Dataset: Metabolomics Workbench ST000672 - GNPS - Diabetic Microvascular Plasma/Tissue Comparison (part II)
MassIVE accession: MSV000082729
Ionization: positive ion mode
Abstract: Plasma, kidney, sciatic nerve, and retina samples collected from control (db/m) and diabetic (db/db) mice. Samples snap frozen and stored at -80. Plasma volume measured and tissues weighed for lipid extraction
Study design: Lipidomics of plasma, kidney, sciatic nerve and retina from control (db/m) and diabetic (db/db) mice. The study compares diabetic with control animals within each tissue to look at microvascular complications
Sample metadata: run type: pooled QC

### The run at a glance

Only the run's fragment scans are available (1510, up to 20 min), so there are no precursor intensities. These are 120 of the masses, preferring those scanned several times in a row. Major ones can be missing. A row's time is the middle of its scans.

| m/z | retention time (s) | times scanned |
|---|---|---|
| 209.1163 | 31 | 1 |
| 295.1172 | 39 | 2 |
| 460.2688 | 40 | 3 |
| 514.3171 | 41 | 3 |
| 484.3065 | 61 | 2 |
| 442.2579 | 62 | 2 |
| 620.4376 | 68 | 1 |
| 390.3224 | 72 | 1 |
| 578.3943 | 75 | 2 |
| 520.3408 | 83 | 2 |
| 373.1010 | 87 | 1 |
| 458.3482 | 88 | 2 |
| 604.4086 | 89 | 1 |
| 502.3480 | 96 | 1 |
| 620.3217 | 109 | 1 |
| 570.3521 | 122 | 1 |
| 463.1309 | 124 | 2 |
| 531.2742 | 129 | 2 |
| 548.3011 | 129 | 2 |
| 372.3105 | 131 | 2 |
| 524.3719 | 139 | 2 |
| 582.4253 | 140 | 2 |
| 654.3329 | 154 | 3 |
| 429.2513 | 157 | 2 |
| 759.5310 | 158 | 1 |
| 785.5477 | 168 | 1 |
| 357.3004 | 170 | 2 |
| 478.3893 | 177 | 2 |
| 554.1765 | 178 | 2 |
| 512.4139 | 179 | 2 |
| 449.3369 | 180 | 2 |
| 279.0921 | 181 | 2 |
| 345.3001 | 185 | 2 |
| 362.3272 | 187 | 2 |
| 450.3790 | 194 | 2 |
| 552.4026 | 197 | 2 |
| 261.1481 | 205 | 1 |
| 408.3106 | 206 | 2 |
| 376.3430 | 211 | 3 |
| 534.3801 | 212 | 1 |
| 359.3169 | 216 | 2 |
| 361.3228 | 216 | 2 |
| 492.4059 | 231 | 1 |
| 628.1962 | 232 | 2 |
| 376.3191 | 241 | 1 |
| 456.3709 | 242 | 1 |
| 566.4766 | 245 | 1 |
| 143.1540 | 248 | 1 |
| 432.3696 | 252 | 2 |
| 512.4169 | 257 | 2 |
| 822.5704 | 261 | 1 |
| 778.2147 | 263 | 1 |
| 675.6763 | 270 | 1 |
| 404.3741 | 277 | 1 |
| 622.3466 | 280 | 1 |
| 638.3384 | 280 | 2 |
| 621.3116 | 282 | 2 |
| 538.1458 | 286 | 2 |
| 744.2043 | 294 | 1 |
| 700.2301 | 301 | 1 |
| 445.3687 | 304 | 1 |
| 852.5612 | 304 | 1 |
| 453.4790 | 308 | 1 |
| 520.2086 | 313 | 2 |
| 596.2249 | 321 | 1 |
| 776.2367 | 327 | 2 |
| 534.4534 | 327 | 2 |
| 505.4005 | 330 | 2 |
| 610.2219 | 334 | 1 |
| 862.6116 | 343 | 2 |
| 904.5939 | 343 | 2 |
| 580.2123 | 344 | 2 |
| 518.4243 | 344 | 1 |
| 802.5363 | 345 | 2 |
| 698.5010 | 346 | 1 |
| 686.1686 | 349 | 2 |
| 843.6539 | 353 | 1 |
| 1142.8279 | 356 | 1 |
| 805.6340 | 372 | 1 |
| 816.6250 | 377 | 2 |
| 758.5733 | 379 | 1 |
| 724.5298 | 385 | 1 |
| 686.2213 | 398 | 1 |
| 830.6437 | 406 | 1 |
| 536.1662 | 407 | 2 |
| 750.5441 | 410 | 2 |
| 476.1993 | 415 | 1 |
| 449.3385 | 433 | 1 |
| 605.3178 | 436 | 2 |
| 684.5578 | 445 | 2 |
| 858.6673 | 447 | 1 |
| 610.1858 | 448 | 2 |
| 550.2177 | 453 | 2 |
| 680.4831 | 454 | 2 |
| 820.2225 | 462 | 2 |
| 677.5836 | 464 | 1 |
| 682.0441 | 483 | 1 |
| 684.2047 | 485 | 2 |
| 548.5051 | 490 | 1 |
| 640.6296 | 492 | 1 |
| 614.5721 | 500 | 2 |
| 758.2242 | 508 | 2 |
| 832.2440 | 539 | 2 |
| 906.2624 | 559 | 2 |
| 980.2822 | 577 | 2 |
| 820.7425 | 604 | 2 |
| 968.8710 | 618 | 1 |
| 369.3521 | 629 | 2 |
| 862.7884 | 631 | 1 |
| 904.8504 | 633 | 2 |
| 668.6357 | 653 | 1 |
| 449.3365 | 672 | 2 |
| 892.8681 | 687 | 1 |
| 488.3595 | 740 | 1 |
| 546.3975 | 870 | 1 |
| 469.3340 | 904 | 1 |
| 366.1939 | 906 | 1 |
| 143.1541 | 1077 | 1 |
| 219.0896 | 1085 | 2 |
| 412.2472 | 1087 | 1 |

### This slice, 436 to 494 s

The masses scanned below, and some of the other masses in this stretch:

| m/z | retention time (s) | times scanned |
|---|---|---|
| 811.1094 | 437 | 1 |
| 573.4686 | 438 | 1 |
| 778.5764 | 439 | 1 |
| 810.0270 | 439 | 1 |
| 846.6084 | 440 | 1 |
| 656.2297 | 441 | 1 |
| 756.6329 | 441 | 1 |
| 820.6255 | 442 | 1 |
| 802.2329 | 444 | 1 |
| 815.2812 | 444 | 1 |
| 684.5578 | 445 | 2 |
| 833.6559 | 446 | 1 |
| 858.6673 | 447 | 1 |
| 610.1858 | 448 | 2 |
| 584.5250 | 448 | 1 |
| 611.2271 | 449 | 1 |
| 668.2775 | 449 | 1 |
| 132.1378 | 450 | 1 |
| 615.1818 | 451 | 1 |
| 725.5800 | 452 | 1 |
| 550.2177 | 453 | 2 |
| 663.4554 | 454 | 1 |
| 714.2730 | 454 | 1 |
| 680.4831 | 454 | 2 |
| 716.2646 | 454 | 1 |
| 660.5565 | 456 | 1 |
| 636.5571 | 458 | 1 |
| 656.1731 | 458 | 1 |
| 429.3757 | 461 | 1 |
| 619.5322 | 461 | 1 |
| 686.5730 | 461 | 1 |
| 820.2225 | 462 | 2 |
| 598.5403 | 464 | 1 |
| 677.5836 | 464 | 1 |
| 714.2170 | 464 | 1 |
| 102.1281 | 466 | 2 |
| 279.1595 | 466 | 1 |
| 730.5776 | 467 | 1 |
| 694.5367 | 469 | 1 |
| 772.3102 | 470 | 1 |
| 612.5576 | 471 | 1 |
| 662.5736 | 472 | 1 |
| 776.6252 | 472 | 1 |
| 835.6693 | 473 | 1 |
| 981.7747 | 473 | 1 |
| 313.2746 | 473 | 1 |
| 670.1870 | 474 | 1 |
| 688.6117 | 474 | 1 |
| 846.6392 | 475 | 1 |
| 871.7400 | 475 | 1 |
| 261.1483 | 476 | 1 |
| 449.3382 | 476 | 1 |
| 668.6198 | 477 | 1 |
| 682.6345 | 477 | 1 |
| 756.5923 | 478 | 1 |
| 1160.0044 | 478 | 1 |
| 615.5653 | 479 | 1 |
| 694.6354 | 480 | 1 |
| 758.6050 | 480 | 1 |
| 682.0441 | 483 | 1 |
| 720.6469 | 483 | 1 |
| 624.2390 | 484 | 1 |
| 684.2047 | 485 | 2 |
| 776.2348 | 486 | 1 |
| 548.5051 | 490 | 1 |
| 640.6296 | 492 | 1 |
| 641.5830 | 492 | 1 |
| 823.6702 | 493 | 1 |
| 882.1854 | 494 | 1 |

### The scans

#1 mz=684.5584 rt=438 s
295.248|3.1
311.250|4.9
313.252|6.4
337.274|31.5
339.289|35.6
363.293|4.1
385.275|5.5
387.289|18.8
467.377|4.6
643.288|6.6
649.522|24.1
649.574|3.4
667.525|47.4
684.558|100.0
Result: [M+NH4]+ of DG 40:7, C43H70O5 (rule-based lipid annotation).
Fragment ions:
  m/z 684.558 C43H74NO5+ precursor
  m/z 649.522 C43H69O4+ (loss of H2O + NH3)
  m/z 467.377 C28H51O5+
  m/z 385.275 C25H37O3+
  m/z 363.293 C23H39O3+
  m/z 339.289 C21H39O3+
  m/z 337.274 C21H37O3+
  m/z 313.252 C22H33O+

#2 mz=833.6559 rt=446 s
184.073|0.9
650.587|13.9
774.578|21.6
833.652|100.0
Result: [M+Na]+ of SM 42:3;O2, C47H91N2O6P.
Fragment ions:
  m/z 833.652 C47H91N2NaO6P+ precursor
  m/z 774.578 C44H82NNaO6P+ (loss of C3H9N)

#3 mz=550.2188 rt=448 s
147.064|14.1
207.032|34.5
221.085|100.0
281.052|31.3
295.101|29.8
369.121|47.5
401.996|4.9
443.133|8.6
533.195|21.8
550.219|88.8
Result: Reads as siloxane background ion.

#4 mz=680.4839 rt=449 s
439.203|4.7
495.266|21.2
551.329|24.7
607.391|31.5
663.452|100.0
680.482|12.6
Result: Composition C42H67NO4P+; not identified further.

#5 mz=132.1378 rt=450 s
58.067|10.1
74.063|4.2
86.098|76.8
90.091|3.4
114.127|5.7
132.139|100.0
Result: Likely formula C7H17NO ([M+H]+, ion C7H18NO+). Class: Organonitrogen compounds.
Fragment ions:
  m/z 132.139 C7H18NO+ precursor
  m/z 90.091 C4H12NO+ (loss of C3H6)
  m/z 86.098 C5H12N+ (loss of C2H6O)

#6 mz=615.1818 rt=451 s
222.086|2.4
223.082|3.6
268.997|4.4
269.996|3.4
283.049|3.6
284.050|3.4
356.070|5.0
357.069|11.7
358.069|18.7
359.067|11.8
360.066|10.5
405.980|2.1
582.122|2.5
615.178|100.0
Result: Tentative formulas, best first: C29H31N2O13+, score 0.12. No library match.

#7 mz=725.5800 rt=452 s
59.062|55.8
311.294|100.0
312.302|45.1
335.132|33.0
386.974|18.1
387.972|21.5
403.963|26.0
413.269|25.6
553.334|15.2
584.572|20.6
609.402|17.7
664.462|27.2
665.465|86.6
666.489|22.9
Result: Ion formula probably C45H77N2O5+. This ion alone may not settle the call.

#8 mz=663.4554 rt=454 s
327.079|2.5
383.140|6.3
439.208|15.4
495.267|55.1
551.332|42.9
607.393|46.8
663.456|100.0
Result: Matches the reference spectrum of Tris(2,4-di-tert-butylphenyl)phosphate. Formula C42H63O4P, ion [M+H]+, structure CC(C)(C)c1ccc(OP(=O)(Oc2ccc(C(C)(C)C)cc2C(C)(C)C)Oc2ccc(C(C)(C)C)cc2C(C)(C)C)c(C(C)(C)C)c1.
Fragment ions:
  m/z 663.456 C42H64O4P+ precursor
  m/z 607.393 C38H56O4P+ (loss of C4H8)
  m/z 551.332 C34H48O4P+ (loss of C8H16)
  m/z 495.267 C30H40O4P+ (loss of C12H24)
  m/z 439.208 C26H32O4P+

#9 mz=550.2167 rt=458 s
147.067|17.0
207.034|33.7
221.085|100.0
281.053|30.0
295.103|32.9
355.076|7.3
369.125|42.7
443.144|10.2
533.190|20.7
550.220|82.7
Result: Reads as siloxane background ion.

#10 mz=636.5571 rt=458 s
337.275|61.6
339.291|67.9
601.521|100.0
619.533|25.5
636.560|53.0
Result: DG 18:1_18:2, C39H70O5, [M+NH4]+; diacylglycerol by its class-specific fragments. Double-bond positions are not determined.
Fragment ions:
  m/z 636.560 C39H74NO5+ precursor
  m/z 619.533 C39H71O5+ (loss of NH3)
  m/z 601.521 C39H69O4+ (loss of H2O + NH3)
  m/z 339.291 C21H39O3+
  m/z 337.275 C21H37O3+

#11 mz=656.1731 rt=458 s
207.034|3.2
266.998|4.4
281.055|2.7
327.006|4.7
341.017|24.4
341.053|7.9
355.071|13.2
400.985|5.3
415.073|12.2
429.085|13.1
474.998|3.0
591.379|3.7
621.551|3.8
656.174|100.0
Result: Reads as siloxane background ion.

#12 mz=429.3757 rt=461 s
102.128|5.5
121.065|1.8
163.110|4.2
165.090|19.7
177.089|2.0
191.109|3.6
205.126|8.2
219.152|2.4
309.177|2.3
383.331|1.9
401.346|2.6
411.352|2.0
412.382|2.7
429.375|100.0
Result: Ion formula probably C29H49O2+. A better scan would help confirm this.

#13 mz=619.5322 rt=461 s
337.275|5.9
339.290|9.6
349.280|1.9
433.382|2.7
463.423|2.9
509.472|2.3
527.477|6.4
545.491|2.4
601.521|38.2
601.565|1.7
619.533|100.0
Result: Appears at about the same time as scan 10, and together they fit one molecule, C39H70O5, as [M+NH4]+ there and [M+H]+ here. That would make the ion C39H71O5+.
Fragment ions:
  m/z 619.533 C39H71O5+ precursor
  m/z 601.521 C39H69O4+ (loss of H2O)
  m/z 509.472 C36H61O+
  m/z 339.290 C21H39O3+
  m/z 337.275 C21H37O3+

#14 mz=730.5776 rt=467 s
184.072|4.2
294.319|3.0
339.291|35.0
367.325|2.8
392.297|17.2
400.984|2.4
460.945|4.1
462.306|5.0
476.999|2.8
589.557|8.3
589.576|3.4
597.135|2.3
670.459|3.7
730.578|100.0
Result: Precursor loses C2H8NO4P to 589.557. No formula scored well. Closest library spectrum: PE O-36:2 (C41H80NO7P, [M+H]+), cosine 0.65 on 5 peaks; too weak to name it.

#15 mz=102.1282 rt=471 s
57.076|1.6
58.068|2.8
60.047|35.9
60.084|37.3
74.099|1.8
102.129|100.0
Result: Ion formula probably C6H16N+.

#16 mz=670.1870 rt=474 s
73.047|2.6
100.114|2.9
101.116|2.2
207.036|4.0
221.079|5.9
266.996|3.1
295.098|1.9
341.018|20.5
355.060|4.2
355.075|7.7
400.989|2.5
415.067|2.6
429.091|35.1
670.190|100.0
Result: Reads as siloxane background ion.

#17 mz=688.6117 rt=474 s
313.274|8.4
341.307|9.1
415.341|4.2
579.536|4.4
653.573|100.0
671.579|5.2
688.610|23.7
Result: Likely formula C40H78O7 ([M+NH4]+, ion C40H82NO7+).
Fragment ions:
  m/z 688.610 C40H82NO7+ precursor
  m/z 653.573 C40H77O6+ (loss of H2O + NH3)
  m/z 579.536 C37H71O4+
  m/z 341.307 C21H41O3+
  m/z 313.274 C19H37O3+
Candidates for C40H78O7 [M+NH4]+, with the chance of each:
  CCCCCCCCCCCCCCCCCC(=O)OCC(COC(=O)CCCCCCCCCCCCCCC)OCC(O)CO: 11%
  CCCCCCCCCCCCCCCCCC(=O)OCC(CO)OC(CO)COC(=O)CCCCCCCCCCCCCCC: 3%
  none of these: 86%

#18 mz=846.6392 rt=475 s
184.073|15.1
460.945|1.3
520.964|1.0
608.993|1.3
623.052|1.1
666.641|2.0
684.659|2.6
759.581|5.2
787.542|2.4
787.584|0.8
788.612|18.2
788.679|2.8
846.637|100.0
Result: Likely formula C50H88NO7P ([M+H]+, ion C50H89NO7P+).
Fragment ions:
  m/z 846.637 C50H89NO7P+ precursor
  m/z 788.612 C48H85O6P+•
  m/z 666.641 C42H84NO4+ (loss of C8H5O3P)
  m/z 184.073 C5H15NO4P+

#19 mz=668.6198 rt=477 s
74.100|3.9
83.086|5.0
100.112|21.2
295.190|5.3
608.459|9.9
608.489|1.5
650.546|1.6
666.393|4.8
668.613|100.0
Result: Low-mass fragments fit 100.112 C6H14N+, 83.086 C6H11+. No formula scored well. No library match.

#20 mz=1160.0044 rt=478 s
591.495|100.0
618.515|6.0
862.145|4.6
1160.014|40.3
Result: Ion formula probably C70H136NaO10+. This ion alone may not settle the call. Much of the strong signal is not assigned to this ion.

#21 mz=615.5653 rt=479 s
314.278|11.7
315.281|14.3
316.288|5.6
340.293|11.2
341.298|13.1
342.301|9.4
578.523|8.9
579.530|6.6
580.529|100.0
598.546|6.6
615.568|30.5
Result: Precursor loses H2O + NH3 to 580.529. Tentative formulas, best first: C36H75N2O5+, score 0.08. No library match.

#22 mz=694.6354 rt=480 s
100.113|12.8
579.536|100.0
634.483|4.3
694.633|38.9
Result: Ion formula probably C43H84NO5+.
Fragment ions:
  m/z 694.633 C43H84NO5+ precursor
  m/z 579.536 C37H71O4+ (loss of C6H13NO)
  m/z 100.113 C6H14N+

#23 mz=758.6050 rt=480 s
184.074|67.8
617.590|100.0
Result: Ion formula probably C43H85NO7P+.
Fragment ions:
  m/z 617.590 C41H77O3+ (loss of C2H8NO4P)
  m/z 184.074 C5H15NO4P+

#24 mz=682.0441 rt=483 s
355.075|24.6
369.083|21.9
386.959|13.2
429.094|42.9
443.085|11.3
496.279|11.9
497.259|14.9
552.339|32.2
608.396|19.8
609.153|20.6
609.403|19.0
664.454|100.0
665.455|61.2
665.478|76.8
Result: No formula scored well. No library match.

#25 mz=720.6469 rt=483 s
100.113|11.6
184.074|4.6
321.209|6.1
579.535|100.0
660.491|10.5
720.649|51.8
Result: Ion formula probably C45H86NO5+. A better scan would help confirm this.
Fragment ions:
  m/z 720.649 C45H86NO5+ precursor
  m/z 579.535 C37H71O4+ (loss of C8H15NO)
  m/z 321.209 C19H29O4+
  m/z 100.113 C6H14N+
Candidates for C45H85NO5 [M+H]+, with the chance of each:
  CCCCCCCCC=CCCCCCCCC(=O)OCC(COCCN(CC)CC)OC(=O)CCCCCCCC=CCCCCCCCC: 16%
  none of these: 84%

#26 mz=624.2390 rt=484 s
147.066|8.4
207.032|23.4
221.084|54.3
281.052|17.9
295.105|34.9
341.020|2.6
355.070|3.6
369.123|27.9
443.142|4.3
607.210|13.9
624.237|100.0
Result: Reads as siloxane background ion.

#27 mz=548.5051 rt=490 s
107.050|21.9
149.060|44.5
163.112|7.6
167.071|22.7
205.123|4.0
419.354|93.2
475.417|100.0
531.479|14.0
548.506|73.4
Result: [M+NH4]+ of C35H62O3; probably Irganox 1076, CCCCCCCCCCCCCCCCCCOC(=O)CCc1cc(C(C)(C)C)c(O)c(C(C)(C)C)c1 or a near isomer. Class: Fatty Acyls.
Fragment ions:
  m/z 548.506 C35H66NO3+ precursor
  m/z 531.479 C35H63O3+ (loss of NH3)
  m/z 475.417 C31H55O3+ (loss of C4H11N)
  m/z 419.354 C27H47O3+ (loss of C8H19N)
  m/z 205.123 C13H17O2+
  m/z 167.071 C9H11O3+
  m/z 163.112 C11H15O+
  m/z 149.060 C9H9O2+
  m/z 107.050 C7H7O+
Candidates for C35H62O3 [M+NH4]+, with the chance of each:
  Irganox 1076, CCCCCCCCCCCCCCCCCCOC(=O)CCc1cc(C(C)(C)C)c(O)c(C(C)(C)C)c1: 39%
  octadecyl 3-(2,3-ditert-butyl-4-hydroxyphenyl)propanoate, CCCCCCCCCCCCCCCCCCOC(=O)CCc1ccc(O)c(C(C)(C)C)c1C(C)(C)C: 3%
  none of these: 58%

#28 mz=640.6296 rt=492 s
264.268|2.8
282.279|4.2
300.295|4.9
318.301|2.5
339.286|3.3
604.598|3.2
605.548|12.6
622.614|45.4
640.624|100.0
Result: Tentatively the lipid Cer 40:0;O3 (C40H81NO4, [M+H]+).
Fragment ions:
  m/z 640.624 C40H82NO4+ precursor
  m/z 622.614 C40H80NO3+ (loss of H2O)
  m/z 318.301 C18H40NO3+
  m/z 282.279 C18H36NO+
  m/z 264.268 C18H34N+

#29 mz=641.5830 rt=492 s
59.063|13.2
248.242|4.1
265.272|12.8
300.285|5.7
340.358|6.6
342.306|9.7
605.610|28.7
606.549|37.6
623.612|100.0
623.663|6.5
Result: Ion formula probably C38H77N2O5+.

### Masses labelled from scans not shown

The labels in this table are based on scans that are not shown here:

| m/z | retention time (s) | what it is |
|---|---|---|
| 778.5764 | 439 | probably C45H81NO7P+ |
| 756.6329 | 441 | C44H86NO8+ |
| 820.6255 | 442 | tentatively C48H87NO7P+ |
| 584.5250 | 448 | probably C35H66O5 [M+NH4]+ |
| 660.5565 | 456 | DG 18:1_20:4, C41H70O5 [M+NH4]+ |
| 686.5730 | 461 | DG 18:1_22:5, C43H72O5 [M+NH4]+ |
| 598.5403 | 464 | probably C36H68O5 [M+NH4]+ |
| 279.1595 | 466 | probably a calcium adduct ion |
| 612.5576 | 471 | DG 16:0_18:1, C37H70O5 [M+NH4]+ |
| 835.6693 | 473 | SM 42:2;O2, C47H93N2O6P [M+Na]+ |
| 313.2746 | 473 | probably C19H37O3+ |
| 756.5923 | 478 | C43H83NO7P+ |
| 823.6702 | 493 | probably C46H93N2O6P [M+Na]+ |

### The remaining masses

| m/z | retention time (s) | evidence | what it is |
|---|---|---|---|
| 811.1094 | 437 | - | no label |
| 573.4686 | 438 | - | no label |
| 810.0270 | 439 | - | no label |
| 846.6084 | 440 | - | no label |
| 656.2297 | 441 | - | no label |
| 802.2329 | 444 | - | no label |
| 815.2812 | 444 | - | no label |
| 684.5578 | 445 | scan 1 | DG 40:7, C43H70O5 [M+NH4]+ |
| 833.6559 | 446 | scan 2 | SM 42:3;O2, C47H91N2O6P [M+Na]+ |
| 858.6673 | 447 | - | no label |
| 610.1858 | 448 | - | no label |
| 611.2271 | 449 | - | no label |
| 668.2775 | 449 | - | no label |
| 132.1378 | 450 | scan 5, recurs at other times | probably C7H17NO [M+H]+ (perhaps background, or a peak's tail) |
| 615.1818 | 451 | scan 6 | no label |
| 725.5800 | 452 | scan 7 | tentatively C45H77N2O5+ |
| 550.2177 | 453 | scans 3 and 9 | probably a siloxane background ion |
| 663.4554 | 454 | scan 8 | putatively Tris(2,4-di-tert-butylphenyl)phosphate, C42H63O4P [M+H]+, usually a lab contaminant |
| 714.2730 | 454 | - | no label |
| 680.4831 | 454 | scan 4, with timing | probably [M+NH4]+ of the molecule that gives 663.4554 (putatively Tris(2,4-di-tert-butylphenyl)phosphate), usually a lab contaminant |
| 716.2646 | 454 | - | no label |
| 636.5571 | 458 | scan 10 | DG 18:1_18:2, C39H70O5 [M+NH4]+ |
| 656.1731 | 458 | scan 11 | probably a siloxane background ion |
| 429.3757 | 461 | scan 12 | tentatively C29H49O2+ |
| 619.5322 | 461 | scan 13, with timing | probably [M+H]+ of the molecule that gives 636.5571 (DG 18:1_18:2) |
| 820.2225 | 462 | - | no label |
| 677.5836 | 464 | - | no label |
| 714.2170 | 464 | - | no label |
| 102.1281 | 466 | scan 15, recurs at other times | tentatively C6H16N+ (perhaps background, or a peak's tail) |
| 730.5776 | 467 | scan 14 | no label |
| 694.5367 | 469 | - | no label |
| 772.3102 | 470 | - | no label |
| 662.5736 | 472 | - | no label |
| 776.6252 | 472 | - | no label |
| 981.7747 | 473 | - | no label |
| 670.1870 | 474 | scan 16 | probably a siloxane background ion |
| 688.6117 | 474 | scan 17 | probably C40H78O7 [M+NH4]+ |
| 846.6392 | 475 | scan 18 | probably C50H88NO7P [M+H]+ |
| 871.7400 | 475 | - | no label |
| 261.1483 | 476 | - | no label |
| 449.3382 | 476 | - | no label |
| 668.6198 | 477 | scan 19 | no label |
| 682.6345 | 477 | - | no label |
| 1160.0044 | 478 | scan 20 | tentatively C70H136NaO10+ (the spectrum may be mixed) |
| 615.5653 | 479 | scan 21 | no label |
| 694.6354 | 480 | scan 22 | tentatively C43H84NO5+ |
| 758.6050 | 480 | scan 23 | tentatively C43H85NO7P+ |
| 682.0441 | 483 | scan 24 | no label |
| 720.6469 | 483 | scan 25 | tentatively C45H86NO5+ |
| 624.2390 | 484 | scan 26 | probably a siloxane background ion |
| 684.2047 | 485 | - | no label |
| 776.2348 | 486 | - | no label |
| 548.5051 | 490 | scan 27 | likely Irganox 1076 or an isomer, C35H62O3 [M+NH4]+, usually a lab contaminant |
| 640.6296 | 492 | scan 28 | tentatively Cer 40:0;O3, C40H81NO4 [M+H]+ |
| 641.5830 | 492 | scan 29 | tentatively C38H77N2O5+ |
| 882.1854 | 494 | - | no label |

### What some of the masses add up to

- At 454 s, 2 masses probably come from one molecule, putatively Tris(2,4-di-tert-butylphenyl)phosphate (C42H63O4P), usually a lab contaminant: 663.4554 [M+H]+ and 680.4831 [M+NH4]+.
- At 458 s, 2 masses probably come from one molecule, DG 18:1_18:2 (C39H70O5): 636.5571 [M+NH4]+ and 619.5322 [M+H]+.